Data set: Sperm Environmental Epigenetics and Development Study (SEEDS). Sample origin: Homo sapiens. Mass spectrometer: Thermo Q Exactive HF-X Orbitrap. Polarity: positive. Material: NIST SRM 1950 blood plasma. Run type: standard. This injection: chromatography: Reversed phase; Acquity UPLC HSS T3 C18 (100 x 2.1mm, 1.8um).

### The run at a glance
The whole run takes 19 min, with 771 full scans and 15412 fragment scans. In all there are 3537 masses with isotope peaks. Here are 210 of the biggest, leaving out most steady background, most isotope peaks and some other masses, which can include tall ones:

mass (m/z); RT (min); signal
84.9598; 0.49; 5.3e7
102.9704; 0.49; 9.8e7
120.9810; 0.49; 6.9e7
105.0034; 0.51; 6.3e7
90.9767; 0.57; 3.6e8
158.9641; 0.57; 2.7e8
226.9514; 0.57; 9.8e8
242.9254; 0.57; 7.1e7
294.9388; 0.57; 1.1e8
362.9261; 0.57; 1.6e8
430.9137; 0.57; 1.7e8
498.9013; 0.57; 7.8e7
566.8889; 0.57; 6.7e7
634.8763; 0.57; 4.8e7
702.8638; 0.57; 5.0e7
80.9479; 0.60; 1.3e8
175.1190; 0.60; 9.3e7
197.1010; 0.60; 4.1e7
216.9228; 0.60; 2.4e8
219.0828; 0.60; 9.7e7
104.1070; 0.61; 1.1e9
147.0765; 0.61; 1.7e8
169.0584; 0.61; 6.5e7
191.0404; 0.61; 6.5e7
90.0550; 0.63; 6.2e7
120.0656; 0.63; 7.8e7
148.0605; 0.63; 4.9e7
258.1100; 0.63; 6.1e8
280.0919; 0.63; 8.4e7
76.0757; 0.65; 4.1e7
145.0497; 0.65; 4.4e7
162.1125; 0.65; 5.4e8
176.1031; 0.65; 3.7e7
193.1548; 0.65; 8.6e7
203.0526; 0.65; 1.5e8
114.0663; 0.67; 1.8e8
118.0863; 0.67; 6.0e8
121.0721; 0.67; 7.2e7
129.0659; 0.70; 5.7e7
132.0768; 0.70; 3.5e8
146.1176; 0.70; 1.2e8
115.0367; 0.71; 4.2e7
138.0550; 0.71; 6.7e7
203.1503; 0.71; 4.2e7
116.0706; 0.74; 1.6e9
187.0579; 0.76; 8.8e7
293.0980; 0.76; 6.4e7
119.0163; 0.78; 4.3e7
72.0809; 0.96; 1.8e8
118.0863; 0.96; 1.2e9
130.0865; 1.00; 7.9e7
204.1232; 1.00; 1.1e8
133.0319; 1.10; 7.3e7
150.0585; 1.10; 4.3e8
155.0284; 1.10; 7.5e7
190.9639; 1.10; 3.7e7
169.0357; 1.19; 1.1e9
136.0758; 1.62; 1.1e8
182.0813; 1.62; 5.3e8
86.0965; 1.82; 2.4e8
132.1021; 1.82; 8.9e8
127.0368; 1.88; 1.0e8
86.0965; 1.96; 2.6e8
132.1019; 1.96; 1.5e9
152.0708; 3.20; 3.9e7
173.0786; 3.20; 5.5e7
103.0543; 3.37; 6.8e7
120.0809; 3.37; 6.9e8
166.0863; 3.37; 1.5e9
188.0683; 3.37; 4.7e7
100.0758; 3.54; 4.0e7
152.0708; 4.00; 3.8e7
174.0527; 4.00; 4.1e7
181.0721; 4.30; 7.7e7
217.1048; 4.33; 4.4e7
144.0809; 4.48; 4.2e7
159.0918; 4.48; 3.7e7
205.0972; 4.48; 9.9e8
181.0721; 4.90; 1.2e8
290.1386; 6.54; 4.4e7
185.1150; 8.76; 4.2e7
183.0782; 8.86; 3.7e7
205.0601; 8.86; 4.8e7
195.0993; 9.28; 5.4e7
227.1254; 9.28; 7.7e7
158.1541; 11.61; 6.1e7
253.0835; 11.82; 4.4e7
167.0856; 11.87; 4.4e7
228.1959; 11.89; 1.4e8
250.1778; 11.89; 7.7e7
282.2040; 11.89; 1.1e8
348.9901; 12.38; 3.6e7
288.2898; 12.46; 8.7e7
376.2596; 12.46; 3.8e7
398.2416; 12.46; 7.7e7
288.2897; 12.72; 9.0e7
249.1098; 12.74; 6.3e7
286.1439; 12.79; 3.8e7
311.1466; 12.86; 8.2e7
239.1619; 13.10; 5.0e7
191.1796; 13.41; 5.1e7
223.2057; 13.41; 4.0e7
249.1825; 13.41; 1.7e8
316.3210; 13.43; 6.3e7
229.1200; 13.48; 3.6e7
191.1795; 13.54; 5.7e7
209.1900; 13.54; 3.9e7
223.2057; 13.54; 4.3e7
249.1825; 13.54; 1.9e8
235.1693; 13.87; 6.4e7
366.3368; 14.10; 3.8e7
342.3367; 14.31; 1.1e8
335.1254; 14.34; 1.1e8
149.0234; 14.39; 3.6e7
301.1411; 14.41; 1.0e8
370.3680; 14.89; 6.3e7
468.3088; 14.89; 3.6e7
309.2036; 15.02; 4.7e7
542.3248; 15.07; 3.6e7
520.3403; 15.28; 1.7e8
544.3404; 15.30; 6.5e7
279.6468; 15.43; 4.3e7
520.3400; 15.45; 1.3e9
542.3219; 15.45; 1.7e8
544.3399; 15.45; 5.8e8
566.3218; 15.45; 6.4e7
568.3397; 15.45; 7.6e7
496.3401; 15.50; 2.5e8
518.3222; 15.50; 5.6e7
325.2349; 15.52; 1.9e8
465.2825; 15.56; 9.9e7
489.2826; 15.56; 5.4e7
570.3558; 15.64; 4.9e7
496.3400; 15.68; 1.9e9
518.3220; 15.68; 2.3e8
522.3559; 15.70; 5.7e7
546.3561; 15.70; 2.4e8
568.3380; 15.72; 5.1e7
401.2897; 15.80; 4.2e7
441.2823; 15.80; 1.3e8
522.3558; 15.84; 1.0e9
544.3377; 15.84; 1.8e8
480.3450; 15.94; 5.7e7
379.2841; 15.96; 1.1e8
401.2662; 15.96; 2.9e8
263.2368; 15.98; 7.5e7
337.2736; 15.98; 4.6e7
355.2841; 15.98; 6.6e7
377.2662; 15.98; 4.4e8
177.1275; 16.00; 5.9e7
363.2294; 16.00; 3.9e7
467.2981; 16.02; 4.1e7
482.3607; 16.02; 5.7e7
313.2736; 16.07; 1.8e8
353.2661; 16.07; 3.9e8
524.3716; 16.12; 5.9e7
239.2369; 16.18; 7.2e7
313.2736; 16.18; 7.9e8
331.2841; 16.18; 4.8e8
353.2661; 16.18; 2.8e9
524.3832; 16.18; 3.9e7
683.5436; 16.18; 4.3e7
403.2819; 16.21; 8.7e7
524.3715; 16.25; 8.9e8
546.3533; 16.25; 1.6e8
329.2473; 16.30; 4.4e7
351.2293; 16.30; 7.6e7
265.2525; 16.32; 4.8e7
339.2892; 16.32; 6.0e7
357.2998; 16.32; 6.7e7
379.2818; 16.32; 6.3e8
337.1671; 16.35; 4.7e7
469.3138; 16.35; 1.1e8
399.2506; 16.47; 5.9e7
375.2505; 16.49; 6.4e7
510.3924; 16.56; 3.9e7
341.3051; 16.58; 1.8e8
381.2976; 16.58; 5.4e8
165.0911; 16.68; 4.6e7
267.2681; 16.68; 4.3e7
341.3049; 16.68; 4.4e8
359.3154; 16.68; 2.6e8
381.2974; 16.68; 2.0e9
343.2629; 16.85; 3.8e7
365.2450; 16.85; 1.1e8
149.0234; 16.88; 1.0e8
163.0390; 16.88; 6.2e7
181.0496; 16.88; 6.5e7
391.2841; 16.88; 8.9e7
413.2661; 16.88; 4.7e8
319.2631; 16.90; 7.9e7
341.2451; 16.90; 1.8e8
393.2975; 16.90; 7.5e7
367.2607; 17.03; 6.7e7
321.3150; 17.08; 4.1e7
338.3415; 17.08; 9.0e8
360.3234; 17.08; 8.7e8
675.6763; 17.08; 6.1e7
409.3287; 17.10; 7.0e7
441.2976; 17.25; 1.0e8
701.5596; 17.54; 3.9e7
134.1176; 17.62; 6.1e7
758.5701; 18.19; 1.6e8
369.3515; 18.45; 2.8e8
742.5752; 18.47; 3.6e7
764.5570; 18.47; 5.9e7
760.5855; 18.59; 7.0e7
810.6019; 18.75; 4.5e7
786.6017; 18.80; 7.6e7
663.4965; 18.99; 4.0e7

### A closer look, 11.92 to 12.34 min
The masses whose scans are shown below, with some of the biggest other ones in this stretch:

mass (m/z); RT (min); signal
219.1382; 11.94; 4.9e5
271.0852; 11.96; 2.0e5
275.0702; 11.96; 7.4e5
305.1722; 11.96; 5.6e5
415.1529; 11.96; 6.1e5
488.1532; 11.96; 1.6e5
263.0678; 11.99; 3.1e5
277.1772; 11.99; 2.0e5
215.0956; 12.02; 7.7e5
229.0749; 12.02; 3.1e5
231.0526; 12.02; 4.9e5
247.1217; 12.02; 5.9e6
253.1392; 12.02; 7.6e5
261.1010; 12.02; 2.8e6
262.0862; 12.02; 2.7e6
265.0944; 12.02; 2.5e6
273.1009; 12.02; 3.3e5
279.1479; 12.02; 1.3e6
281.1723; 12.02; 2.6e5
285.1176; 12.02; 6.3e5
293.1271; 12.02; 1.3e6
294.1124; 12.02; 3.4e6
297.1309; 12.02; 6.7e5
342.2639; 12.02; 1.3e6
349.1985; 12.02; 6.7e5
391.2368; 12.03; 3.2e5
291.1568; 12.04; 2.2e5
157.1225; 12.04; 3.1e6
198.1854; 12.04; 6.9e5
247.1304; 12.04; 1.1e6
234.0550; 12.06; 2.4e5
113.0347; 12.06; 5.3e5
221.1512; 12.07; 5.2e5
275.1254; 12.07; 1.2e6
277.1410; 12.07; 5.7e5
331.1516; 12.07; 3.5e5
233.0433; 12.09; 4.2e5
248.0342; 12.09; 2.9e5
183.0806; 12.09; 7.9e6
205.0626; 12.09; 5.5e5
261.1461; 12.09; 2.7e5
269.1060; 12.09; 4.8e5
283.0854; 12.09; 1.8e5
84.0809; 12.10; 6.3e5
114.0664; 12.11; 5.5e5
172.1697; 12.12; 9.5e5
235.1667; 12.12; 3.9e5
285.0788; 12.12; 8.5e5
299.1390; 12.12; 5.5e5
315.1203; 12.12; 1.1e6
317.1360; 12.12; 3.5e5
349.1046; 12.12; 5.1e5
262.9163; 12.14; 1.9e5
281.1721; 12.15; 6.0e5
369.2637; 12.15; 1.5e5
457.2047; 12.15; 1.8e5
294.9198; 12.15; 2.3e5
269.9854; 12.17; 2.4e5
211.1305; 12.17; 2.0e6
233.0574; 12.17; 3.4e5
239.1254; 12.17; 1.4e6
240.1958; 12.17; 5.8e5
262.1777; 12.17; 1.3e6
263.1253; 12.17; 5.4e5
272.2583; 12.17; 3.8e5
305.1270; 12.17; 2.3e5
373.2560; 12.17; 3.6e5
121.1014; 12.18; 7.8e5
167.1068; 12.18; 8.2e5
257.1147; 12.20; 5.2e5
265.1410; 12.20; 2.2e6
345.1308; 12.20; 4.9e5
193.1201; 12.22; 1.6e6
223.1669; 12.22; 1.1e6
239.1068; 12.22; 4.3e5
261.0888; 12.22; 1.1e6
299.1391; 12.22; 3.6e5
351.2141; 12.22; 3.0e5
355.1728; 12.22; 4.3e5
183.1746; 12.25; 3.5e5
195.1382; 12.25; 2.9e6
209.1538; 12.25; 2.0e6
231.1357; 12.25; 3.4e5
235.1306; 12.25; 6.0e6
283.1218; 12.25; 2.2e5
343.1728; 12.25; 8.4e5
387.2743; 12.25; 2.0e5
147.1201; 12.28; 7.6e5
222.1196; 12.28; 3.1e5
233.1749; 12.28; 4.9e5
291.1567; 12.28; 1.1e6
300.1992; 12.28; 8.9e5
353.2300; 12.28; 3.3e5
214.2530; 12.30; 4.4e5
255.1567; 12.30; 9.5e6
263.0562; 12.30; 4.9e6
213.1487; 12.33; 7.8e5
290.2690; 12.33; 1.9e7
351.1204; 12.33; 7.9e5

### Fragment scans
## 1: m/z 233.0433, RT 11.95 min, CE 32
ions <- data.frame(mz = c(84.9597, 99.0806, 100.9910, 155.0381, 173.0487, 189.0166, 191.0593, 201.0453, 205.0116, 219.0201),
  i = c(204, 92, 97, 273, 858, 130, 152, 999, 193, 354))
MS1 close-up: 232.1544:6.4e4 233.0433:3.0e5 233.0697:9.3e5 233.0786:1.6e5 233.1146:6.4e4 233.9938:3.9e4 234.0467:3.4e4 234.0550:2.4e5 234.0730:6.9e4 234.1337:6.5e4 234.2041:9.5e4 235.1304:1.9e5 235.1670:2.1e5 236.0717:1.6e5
Unknown. The spectrum may be mixed.

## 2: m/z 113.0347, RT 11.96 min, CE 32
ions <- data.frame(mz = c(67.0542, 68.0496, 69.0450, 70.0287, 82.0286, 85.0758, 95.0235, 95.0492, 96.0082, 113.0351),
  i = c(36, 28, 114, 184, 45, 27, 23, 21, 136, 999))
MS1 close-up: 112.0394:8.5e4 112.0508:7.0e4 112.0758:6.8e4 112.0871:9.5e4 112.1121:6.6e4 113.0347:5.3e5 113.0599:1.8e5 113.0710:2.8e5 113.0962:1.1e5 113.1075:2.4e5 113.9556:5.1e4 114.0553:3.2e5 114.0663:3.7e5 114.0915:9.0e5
Ion C4H5N2O2+, likely [M+H]+ of C4H4N2O2; structure open.
Possible structures for C4H4N2O2 [M+H]+ (probability): 0.09 4-iminooxazin-3-one, N=c1cco[nH]c1=O; 0.07 Uracil, O=c1cc[nH]c(=O)[nH]1; 0.84 none of these
Annotated peaks: 69.0450: C3H5N2+ (loss of CO2); 70.0287: C3H4NO+ (loss of HNCO); 95.0235: C4H3N2O+ (loss of H2O); 96.0082: C4H2NO2+ (loss of NH3); 113.0351: C4H5N2O2+ (precursor)

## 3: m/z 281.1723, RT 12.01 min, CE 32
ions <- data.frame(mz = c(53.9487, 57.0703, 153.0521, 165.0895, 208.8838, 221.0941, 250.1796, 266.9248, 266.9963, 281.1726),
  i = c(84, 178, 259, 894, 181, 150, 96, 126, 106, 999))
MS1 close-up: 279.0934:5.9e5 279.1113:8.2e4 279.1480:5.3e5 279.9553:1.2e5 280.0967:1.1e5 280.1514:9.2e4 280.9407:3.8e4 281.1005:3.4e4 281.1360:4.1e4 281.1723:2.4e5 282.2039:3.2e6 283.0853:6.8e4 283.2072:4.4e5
Best ion formula, uncertain: C14H26NaO4+.
Possible structures for C14H26O4 [M+Na]+ (probability): 0.16 Diisobutyl adipate, CC(C)COC(=O)CCCCC(=O)OCC(C)C; 0.84 none of these
Annotated peaks: 57.0703: C4H9+; 153.0521: C6H10NaO3+; 165.0895: C8H14NaO2+; 281.1726: C14H26NaO4+ (precursor)

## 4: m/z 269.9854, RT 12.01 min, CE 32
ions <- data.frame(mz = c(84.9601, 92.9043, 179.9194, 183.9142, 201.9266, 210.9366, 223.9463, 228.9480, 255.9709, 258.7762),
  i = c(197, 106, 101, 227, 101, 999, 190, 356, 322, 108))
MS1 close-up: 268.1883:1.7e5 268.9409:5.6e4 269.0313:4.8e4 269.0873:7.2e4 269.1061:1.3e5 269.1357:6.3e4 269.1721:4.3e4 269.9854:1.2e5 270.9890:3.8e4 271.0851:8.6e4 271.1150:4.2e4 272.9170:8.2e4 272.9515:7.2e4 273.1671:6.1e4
Reads as inorganic or metal-containing ion.

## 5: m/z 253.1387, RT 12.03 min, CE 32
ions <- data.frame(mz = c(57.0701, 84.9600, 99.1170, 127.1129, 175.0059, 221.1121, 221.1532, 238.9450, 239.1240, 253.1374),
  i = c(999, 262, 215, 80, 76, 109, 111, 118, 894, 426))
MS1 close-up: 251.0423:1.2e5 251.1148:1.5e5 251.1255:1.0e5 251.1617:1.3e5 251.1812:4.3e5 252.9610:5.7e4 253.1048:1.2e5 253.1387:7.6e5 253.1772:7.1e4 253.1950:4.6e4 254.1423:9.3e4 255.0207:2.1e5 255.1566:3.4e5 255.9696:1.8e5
Ranked ion formulas (unconfirmed): C11H26O2PS+ 0.08. Neutral losses: CH4O to 221.1121. Low-mass fragments fit 99.1170 C7H15+, 57.0701 C4H9+.

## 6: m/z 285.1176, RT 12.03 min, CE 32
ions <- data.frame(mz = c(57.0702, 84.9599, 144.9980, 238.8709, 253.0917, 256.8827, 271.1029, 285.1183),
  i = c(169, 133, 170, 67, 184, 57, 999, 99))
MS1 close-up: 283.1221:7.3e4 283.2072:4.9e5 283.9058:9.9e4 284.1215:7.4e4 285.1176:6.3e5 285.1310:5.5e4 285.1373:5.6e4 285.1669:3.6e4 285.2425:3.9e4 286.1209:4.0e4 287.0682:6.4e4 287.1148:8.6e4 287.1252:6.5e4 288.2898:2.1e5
Neutral losses: CH4O to 253.0917. Low-mass fragments fit 57.0702 C4H9+.

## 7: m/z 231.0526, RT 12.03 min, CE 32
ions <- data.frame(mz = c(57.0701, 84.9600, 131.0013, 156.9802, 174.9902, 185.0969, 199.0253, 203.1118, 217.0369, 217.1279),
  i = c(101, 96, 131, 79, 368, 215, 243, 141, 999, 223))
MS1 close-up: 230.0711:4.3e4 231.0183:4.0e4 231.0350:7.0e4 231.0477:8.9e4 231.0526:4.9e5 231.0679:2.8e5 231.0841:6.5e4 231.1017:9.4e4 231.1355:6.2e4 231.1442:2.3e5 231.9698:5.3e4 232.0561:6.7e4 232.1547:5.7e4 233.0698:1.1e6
Neutral losses: C4H8 to 174.9902. Low-mass fragments fit 57.0701 C4H9+. The spectrum may be mixed.

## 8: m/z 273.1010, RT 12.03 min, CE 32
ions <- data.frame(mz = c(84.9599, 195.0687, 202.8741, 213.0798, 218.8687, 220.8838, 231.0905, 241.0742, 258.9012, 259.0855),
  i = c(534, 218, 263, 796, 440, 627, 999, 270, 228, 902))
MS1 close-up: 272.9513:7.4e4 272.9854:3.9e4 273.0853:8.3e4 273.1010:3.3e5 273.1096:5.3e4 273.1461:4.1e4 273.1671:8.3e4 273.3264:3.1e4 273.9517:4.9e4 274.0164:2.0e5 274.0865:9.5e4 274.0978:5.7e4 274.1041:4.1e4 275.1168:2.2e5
Ranked ion formulas (unconfirmed): C12H18ClN2O3+ 0.10. Neutral losses: C2H2O to 231.0905, C2H4O2 to 213.0798. The spectrum may be mixed.

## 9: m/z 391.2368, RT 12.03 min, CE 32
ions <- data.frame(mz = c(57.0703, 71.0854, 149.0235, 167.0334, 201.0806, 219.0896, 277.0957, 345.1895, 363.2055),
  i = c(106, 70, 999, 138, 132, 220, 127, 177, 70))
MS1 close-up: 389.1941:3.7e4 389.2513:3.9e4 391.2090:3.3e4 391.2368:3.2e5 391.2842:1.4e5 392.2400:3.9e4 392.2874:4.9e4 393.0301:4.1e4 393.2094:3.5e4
Low-mass fragments fit 71.0854 C5H11+, 57.0703 C4H9+.

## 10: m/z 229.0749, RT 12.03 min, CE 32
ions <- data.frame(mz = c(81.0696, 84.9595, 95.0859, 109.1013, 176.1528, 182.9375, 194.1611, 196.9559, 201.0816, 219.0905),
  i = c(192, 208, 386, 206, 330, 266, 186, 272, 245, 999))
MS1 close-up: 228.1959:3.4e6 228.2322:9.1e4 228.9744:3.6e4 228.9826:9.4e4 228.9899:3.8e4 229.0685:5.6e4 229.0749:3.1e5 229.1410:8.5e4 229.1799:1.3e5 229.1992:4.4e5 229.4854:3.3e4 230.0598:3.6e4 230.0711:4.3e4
Low-mass fragments fit 109.1013 C8H13+, 95.0859 C7H11+, 81.0696 C6H9+. The spectrum may be mixed.

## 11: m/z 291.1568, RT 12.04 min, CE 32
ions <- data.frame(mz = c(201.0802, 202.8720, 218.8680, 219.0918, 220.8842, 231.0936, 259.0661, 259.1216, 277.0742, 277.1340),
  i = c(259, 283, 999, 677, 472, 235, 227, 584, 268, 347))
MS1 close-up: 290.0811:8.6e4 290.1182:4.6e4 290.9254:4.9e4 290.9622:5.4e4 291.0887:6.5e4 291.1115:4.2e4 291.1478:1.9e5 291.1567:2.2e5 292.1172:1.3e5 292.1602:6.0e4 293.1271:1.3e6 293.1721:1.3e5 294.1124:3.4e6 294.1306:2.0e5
Reads as inorganic or metal-containing ion. A better scan would help confirm this. The spectrum may be mixed.

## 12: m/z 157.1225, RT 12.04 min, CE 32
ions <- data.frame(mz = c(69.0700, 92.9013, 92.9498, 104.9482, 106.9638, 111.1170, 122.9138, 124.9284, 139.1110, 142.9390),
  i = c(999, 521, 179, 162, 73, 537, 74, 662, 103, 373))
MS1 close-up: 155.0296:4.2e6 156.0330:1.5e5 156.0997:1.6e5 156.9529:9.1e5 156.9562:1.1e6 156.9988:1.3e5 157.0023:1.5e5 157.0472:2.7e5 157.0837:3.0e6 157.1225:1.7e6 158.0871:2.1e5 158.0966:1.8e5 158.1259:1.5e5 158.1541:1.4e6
Ion C9H17O2+, likely [M+H]+ of C9H16O2; structure open. The spectrum may be mixed.

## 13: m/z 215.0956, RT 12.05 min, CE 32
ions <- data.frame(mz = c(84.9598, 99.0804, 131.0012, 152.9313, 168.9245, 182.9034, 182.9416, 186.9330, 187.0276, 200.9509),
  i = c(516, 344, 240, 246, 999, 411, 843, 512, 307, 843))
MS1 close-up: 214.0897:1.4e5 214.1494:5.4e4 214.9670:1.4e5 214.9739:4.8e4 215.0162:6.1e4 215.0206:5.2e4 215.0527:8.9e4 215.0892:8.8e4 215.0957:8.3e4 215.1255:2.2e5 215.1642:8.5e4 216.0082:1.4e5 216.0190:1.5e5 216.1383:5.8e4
Low-mass fragments fit 99.0804 C6H11O+. The spectrum may be mixed.

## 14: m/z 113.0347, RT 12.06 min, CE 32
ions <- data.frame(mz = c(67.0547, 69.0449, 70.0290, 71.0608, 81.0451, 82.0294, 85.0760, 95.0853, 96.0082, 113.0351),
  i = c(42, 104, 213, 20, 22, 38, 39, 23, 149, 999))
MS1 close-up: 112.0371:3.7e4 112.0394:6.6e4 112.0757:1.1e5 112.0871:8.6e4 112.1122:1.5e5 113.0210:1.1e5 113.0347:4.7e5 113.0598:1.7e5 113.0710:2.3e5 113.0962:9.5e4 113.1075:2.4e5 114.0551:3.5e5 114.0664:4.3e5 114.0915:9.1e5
Ion C4H5N2O2+, likely [M+H]+ of C4H4N2O2; structure open. Likely class: Diazines.
Possible structures for C4H4N2O2 [M+H]+ (probability): 0.47 Uracil, O=c1cc[nH]c(=O)[nH]1; 0.53 none of these
Annotated peaks: 69.0449: C3H5N2+ (loss of CO2); 70.0290: C3H4NO+ (loss of HNCO); 96.0082: C4H2NO2+ (loss of NH3); 113.0351: C4H5N2O2+ (precursor)

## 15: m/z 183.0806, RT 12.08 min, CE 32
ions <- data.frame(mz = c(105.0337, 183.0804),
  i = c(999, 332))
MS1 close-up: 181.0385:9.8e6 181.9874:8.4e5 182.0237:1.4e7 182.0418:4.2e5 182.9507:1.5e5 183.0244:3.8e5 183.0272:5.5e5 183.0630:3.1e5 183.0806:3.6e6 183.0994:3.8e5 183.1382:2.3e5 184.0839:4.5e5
The ion is C13H11O+. Likely class: Benzene and substituted derivatives.
Annotated peaks: 105.0337: C7H5O+ (loss of C6H6); 183.0804: C13H11O+ (precursor)

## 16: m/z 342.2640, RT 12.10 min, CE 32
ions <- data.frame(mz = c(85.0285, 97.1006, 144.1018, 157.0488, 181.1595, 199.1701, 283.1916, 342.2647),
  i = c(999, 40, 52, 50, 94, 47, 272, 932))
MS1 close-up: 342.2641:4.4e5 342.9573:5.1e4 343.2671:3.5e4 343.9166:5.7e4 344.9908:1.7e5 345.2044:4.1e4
Fragments are those of a acylcarnitine. Mass fits CAR 12:1, C19H35NO4, as [M+H]+.
Annotated peaks: 85.0285: C4H5O2+; 97.1006: C7H13+; 144.1018: C7H14NO2+; 157.0488: C7H9O4+; 181.1595: C12H21O+; 199.1701: C12H23O2+; 283.1916: C16H27O4+ (loss of C3H9N); 342.2647: C19H36NO4+ (precursor)

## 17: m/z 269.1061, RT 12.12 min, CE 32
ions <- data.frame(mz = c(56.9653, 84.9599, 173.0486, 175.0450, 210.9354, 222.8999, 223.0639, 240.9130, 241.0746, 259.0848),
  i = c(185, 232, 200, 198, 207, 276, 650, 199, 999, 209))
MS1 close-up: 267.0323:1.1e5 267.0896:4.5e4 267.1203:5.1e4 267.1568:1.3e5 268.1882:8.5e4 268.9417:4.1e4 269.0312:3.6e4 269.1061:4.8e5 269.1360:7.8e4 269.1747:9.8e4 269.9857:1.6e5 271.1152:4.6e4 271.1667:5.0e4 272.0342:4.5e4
Likely calcium adduct ion: CaC12H21O4+.

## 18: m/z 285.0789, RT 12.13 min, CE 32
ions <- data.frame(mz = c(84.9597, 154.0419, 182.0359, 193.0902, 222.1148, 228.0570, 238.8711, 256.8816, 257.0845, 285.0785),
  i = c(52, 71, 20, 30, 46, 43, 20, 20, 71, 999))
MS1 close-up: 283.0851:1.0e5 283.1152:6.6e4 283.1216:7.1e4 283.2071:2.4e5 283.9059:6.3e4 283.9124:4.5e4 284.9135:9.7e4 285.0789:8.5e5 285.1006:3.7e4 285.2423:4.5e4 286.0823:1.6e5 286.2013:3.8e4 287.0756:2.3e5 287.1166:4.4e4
Ion C16H14ClN2O+, likely [M+H]+ of C16H13ClN2O; structure open. Likely class: Benzodiazepines.
Annotated peaks: 154.0419: C8H9ClN+; 182.0359: C9H9ClNO+; 222.1148: C15H14N2+•; 228.0570: C14H11ClN+ (loss of C2H3NO); 257.0845: C15H14ClN2+ (loss of CO); 285.0785: C16H14ClN2O+ (precursor)

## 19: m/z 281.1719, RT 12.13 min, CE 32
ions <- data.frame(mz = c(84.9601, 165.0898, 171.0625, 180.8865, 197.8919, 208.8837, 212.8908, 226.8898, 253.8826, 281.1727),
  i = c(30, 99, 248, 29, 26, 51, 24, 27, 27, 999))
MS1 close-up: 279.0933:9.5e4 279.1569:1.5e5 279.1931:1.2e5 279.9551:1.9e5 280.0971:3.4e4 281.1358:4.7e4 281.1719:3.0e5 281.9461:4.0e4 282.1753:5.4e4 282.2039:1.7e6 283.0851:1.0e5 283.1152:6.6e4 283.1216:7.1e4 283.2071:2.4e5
Best ion formula, uncertain: C14H26NaO4+. A better scan would help confirm this.

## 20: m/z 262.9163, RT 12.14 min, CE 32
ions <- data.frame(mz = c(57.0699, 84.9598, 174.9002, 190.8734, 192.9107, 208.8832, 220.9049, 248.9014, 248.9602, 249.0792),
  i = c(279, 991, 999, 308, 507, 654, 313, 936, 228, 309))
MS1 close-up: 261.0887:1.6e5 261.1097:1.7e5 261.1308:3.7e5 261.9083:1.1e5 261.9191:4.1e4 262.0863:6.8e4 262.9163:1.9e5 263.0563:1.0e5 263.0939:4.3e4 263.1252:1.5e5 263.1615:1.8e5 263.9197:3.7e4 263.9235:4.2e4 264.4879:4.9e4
Reads as inorganic or metal-containing ion. The spectrum may be mixed.

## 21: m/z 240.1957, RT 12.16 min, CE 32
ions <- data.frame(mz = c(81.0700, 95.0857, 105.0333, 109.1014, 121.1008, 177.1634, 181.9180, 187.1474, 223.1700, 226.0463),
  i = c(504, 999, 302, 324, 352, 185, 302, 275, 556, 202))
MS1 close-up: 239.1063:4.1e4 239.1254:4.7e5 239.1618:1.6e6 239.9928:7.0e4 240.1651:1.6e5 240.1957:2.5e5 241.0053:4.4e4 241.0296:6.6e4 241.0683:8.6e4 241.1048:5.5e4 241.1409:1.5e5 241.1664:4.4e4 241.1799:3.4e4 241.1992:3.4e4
The ion is C14H26NO2+.
Annotated peaks: 81.0700: C6H9+; 95.0857: C7H11+; 105.0333: C7H5O+; 109.1014: C8H13+; 121.1008: C9H13+; 177.1634: C13H21+ (loss of CH5NO2); 187.1474: C14H19+ (loss of 2 H2O + NH3); 223.1700: C14H23O2+ (loss of NH3)

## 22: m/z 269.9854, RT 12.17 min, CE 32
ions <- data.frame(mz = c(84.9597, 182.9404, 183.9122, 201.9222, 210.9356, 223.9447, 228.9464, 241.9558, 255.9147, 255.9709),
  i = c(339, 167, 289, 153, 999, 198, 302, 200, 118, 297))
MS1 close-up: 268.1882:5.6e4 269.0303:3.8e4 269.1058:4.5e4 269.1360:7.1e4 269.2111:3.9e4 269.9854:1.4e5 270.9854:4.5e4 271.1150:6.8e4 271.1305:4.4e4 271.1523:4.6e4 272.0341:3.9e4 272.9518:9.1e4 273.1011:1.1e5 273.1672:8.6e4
Reads as inorganic or metal-containing ion.

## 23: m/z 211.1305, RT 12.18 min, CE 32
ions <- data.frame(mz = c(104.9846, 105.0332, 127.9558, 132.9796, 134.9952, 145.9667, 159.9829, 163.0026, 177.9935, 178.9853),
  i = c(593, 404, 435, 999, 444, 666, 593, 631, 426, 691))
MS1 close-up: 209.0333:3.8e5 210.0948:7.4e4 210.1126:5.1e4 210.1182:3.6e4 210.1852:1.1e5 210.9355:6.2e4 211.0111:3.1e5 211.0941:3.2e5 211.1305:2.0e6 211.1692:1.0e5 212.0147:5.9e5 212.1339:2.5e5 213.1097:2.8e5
No confident match or formula.

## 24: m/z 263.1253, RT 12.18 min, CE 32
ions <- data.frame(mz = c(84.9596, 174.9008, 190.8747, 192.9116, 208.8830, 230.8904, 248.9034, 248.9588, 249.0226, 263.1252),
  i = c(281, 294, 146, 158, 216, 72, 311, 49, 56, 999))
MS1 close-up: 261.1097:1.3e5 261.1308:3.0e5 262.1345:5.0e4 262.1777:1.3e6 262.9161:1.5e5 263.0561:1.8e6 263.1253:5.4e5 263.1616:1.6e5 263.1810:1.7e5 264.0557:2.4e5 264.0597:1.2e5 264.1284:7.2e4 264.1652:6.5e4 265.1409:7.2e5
Reads as inorganic or metal-containing ion. The spectrum may be mixed.

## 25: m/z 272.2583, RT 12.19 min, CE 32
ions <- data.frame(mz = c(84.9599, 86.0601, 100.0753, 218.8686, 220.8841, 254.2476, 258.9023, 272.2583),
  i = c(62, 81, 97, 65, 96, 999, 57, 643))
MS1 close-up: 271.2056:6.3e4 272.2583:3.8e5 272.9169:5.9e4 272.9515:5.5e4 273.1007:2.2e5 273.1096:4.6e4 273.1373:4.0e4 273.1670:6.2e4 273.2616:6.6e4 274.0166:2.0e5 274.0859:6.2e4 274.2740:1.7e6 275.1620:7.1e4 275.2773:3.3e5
The ion is C16H34NO2+. A better scan would help confirm this.
Annotated peaks: 86.0601: C4H8NO+; 100.0753: C5H10NO+; 254.2476: C16H32NO+ (loss of H2O); 272.2583: C16H34NO2+ (precursor)

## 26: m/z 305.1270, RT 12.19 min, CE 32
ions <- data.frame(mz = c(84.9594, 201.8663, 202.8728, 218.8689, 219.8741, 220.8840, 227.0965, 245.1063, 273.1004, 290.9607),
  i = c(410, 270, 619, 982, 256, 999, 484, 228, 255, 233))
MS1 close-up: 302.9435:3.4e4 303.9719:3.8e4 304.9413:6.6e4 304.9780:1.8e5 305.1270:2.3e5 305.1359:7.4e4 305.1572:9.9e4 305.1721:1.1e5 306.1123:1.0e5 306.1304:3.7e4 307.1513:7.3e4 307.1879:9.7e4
Not annotated. The spectrum may be mixed.

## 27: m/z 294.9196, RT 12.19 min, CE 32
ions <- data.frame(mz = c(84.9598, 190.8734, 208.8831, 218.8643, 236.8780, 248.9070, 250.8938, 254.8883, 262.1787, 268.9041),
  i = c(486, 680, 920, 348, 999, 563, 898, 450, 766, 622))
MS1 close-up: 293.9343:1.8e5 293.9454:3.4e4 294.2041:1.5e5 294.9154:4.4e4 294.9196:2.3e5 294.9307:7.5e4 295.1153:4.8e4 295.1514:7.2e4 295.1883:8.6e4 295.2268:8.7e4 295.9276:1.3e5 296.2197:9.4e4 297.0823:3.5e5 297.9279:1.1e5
Reads as inorganic or metal-containing ion. The spectrum may be mixed.

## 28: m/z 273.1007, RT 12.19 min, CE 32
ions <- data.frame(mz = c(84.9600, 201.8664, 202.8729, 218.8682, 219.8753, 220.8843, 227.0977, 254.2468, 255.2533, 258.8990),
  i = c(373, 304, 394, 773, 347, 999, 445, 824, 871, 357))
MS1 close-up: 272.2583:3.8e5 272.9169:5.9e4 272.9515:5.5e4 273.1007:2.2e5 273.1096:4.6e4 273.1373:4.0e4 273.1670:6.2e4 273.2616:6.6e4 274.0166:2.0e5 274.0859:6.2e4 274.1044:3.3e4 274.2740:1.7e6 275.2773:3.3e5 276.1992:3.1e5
No annotation. The spectrum may be mixed.

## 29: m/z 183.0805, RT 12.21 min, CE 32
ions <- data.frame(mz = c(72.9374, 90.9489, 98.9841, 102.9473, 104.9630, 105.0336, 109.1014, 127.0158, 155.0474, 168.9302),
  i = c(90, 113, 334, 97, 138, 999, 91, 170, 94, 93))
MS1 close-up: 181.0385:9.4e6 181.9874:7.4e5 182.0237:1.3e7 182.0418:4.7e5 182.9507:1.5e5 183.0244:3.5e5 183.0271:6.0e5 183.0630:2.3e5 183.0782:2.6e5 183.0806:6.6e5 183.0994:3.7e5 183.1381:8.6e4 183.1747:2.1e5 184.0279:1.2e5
[M+H]+ of C13H10O; best candidate, uncertain: Benzophenone, O=C(c1ccccc1)c1ccccc1. The spectrum may be mixed.
Possible structures for C13H10O [M+H]+ (probability): 0.53 Benzophenone, O=C(c1ccccc1)c1ccccc1; 0.08 1-phenylhepta-2,4-diyn-1-one, CCC#CC#CC(=O)c1ccccc1; 0.39 none of these
Annotated peaks: 105.0336: C7H5O+ (loss of C6H6)

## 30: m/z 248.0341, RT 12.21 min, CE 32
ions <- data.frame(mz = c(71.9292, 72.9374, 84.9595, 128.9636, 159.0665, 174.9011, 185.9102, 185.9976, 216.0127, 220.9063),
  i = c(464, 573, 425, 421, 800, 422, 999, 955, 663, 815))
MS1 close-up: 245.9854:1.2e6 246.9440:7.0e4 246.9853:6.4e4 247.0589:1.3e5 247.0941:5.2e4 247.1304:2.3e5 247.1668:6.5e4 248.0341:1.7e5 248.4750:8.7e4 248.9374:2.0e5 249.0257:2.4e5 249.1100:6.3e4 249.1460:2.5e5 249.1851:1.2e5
Reads as inorganic or metal-containing ion.

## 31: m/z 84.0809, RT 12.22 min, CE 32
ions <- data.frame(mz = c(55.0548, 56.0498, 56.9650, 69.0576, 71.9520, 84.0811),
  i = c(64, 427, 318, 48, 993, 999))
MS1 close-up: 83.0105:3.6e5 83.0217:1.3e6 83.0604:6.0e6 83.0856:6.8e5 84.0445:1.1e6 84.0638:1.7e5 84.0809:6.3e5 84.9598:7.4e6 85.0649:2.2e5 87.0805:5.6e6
The ion is C5H10N+. The spectrum may be mixed.

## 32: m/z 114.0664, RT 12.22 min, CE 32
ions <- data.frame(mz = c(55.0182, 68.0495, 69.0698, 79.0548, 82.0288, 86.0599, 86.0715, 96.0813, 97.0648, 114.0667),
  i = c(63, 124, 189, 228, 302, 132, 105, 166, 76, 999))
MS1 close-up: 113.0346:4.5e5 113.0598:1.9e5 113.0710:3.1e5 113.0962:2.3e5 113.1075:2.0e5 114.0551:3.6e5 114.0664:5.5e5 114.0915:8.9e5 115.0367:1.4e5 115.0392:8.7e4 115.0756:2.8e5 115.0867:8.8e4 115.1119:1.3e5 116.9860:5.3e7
The ion is C4H8N3O+. The spectrum may be mixed.

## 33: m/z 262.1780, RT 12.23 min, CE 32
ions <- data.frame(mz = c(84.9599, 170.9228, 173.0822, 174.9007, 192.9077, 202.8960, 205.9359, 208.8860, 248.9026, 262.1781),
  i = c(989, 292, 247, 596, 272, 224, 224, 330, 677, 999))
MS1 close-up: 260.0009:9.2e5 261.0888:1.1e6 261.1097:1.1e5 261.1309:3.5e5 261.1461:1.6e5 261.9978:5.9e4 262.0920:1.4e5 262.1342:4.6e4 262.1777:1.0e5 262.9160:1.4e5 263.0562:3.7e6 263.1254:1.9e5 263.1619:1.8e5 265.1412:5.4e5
The ion is C14H25NNaO2+. Another ion of the same compound would help confirm this. Some main peaks are unassigned, so the spectrum may be mixed. The spectrum may be mixed.

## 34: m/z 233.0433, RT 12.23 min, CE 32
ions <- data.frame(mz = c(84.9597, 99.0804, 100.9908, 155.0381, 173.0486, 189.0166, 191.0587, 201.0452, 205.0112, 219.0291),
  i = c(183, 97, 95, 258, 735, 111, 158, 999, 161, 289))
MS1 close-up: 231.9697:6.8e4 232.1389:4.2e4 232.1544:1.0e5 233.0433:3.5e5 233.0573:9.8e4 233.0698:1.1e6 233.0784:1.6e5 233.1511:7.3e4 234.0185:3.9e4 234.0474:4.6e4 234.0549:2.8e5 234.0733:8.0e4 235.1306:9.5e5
Unassigned. The spectrum may be mixed.

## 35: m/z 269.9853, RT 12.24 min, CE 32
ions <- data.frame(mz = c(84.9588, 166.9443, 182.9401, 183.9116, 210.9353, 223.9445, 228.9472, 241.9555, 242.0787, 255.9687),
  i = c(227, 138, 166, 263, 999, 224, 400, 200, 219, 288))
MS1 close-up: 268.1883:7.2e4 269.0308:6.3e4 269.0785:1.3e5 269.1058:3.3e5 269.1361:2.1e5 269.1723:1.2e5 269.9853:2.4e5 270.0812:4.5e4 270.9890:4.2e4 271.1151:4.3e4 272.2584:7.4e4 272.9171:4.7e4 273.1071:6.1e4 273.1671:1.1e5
Reads as inorganic or metal-containing ion.

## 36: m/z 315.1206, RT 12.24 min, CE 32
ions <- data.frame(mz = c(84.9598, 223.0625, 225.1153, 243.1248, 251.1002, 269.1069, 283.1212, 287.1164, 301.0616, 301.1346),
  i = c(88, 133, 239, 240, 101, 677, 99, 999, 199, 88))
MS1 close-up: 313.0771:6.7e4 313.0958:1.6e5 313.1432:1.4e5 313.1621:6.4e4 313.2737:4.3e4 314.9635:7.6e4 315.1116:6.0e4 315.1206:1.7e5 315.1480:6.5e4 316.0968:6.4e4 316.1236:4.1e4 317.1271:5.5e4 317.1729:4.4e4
Best ion formula, uncertain: C16H20NaO5+. A better scan would help confirm this. Some main peaks are unassigned, so the spectrum may be mixed. The spectrum may be mixed.

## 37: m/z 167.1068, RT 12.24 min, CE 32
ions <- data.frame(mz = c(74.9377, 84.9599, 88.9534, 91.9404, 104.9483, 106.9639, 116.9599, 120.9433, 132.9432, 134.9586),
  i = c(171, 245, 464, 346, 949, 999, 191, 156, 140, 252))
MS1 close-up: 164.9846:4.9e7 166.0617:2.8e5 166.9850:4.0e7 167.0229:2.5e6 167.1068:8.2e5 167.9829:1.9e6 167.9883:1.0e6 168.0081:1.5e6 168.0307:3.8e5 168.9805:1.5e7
Reads as inorganic or metal-containing ion. The spectrum may be mixed.

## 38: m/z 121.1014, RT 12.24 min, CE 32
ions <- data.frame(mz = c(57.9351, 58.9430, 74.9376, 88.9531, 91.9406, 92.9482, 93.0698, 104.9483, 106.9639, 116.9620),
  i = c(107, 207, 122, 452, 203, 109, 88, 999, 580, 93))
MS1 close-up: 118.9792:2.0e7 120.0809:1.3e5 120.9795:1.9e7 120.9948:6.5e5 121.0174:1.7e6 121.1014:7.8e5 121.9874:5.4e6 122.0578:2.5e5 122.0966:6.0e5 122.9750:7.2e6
Reads as inorganic or metal-containing ion. The spectrum may be mixed.

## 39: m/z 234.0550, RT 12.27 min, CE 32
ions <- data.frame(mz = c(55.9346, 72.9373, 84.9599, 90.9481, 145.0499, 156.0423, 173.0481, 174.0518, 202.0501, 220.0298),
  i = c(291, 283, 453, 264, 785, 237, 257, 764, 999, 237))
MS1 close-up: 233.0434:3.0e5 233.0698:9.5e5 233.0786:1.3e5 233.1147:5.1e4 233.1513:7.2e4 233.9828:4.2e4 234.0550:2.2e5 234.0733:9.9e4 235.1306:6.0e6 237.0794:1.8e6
Low-mass fragments fit 145.0499 C6H9O4+.

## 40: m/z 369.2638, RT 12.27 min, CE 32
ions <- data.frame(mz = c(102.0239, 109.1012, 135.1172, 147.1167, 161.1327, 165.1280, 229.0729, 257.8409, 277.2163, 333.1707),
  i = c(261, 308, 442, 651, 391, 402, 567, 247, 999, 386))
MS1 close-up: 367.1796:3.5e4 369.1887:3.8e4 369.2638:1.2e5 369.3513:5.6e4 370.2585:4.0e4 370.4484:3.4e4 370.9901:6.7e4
Best ion formula, uncertain: C21H37O5+.
Annotated peaks: 109.1012: C8H13+; 135.1172: C10H15+; 147.1167: C11H15+; 161.1327: C12H17+; 165.1280: C11H17O+; 277.2163: C18H29O2+ (loss of C3H8O3)

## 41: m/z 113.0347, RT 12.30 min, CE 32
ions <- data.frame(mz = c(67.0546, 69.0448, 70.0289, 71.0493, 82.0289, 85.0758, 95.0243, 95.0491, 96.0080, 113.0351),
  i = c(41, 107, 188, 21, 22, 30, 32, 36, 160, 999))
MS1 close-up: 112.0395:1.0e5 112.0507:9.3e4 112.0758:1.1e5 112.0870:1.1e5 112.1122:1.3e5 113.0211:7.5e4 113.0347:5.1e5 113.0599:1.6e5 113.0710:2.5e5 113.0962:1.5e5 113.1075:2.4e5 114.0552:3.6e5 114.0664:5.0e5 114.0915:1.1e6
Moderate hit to Uracil, O=c1cc[nH]c(=O)[nH]1; C4H4N2O2 as [M+H]+. The formula is firmer than the structure. Compound class: Diazines.
Annotated peaks: 69.0448: C3H5N2+ (loss of CO2); 70.0289: C3H4NO+ (loss of HNCO); 95.0243: C4H3N2O+ (loss of H2O); 96.0080: C4H2NO2+ (loss of NH3); 113.0351: C4H5N2O2+ (precursor)

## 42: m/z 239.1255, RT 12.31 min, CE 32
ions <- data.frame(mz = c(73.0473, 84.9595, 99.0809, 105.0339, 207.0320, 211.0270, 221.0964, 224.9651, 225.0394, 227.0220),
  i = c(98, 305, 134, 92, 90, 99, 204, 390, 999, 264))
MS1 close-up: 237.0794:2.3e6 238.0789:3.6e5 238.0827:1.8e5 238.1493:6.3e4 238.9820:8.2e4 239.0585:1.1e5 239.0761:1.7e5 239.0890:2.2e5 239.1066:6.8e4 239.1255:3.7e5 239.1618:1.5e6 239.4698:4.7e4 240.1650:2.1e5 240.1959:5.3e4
Reads as siloxane background ion. The spectrum may be mixed.

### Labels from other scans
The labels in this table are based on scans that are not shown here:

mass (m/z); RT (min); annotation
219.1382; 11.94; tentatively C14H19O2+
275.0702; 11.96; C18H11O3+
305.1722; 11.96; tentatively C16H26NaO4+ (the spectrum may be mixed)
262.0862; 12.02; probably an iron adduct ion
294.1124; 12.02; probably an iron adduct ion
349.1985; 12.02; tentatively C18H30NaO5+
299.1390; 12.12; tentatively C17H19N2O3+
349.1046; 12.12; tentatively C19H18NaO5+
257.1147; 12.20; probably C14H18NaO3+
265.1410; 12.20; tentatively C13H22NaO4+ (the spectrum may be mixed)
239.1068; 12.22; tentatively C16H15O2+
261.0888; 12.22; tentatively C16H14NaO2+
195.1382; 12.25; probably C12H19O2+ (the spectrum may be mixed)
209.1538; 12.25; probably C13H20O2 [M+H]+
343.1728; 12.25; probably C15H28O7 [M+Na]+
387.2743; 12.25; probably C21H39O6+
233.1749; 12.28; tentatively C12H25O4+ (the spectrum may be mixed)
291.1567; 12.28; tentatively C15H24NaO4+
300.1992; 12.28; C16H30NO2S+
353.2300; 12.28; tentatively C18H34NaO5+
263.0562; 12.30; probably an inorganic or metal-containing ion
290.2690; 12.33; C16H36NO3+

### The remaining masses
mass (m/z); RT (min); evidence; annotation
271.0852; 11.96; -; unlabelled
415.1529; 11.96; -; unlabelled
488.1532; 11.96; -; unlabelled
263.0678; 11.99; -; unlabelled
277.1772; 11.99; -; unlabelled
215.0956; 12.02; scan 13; unlabelled
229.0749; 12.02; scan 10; unlabelled
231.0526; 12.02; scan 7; unlabelled
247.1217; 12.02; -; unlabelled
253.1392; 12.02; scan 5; unlabelled
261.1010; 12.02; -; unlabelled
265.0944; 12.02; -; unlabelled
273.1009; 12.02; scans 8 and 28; unlabelled
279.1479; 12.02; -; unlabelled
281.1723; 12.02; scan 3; tentatively C14H26NaO4+
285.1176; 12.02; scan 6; unlabelled
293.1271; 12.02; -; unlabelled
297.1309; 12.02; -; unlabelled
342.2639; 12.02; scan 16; CAR 12:1, C19H35NO4 [M+H]+
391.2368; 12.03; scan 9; unlabelled
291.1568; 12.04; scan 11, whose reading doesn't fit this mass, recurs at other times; unlabelled (perhaps background, or a peak's tail)
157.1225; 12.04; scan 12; probably C9H16O2 [M+H]+ (the spectrum may be mixed)
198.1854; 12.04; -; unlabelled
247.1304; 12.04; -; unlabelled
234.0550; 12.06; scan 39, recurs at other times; unlabelled (perhaps background, or a peak's tail)
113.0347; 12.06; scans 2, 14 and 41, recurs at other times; tentatively Uracil or an isomer, C4H4N2O2 [M+H]+ (perhaps background, or a peak's tail)
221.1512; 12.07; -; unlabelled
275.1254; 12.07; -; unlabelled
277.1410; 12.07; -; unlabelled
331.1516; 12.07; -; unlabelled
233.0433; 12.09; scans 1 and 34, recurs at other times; unlabelled (perhaps background, or a peak's tail)
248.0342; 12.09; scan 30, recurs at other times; probably an inorganic or metal-containing ion (perhaps background, or a peak's tail)
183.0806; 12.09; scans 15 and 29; tentatively Benzophenone, C13H10O [M+H]+ (the spectrum may be mixed), usually a lab contaminant
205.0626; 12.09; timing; probably [M+Na]+ of the molecule that gives 183.0806 (tentatively Benzophenone), usually a lab contaminant
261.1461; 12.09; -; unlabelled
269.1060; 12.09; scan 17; probably a calcium adduct ion
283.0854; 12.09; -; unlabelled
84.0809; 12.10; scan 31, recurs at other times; probably C5H10N+ (the spectrum may be mixed) (perhaps background, or a peak's tail)
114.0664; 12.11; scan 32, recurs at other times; probably C4H8N3O+ (the spectrum may be mixed) (perhaps background, or a peak's tail)
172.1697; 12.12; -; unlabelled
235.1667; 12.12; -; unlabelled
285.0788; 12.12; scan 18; probably C16H13ClN2O [M+H]+
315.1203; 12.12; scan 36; tentatively C16H20NaO5+ (the spectrum may be mixed)
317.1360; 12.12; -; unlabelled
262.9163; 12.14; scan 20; probably an inorganic or metal-containing ion
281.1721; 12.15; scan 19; tentatively C14H26NaO4+
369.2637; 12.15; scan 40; tentatively C21H37O5+
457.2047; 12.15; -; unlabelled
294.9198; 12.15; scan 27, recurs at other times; probably an inorganic or metal-containing ion (perhaps background, or a peak's tail)
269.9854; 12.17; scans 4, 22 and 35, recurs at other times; probably an inorganic or metal-containing ion (perhaps background, or a peak's tail)
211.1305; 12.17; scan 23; unlabelled
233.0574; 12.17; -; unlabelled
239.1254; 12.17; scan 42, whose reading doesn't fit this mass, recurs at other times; unlabelled (perhaps background, or a peak's tail)
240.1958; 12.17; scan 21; C14H26NO2+
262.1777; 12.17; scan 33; probably C14H25NNaO2+ (the spectrum may be mixed)
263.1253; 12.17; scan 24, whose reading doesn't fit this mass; unlabelled
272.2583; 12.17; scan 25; probably C16H34NO2+
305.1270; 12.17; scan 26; unlabelled
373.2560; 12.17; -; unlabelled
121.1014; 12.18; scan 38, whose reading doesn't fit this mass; unlabelled
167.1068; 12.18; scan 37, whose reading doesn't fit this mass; unlabelled
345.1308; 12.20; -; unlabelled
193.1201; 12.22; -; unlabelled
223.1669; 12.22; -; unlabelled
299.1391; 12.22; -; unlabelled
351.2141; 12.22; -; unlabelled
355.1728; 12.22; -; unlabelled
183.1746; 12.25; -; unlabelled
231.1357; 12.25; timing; probably [M+Na]+ of the molecule that gives 209.1538 (C13H20O2)
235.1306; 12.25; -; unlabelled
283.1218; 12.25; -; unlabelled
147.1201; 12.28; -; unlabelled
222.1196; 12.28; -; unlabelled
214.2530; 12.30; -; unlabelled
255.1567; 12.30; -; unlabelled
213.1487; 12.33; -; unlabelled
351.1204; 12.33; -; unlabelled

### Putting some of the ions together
- At 12.09 min, 2 masses probably come from one molecule, tentatively Benzophenone (C13H10O), usually a lab contaminant: 183.0806 [M+H]+ and 205.0626 [M+Na]+.
- At 12.25 min, 2 masses probably come from one molecule, C13H20O2: 209.1538 [M+H]+ and 231.1357 [M+Na]+.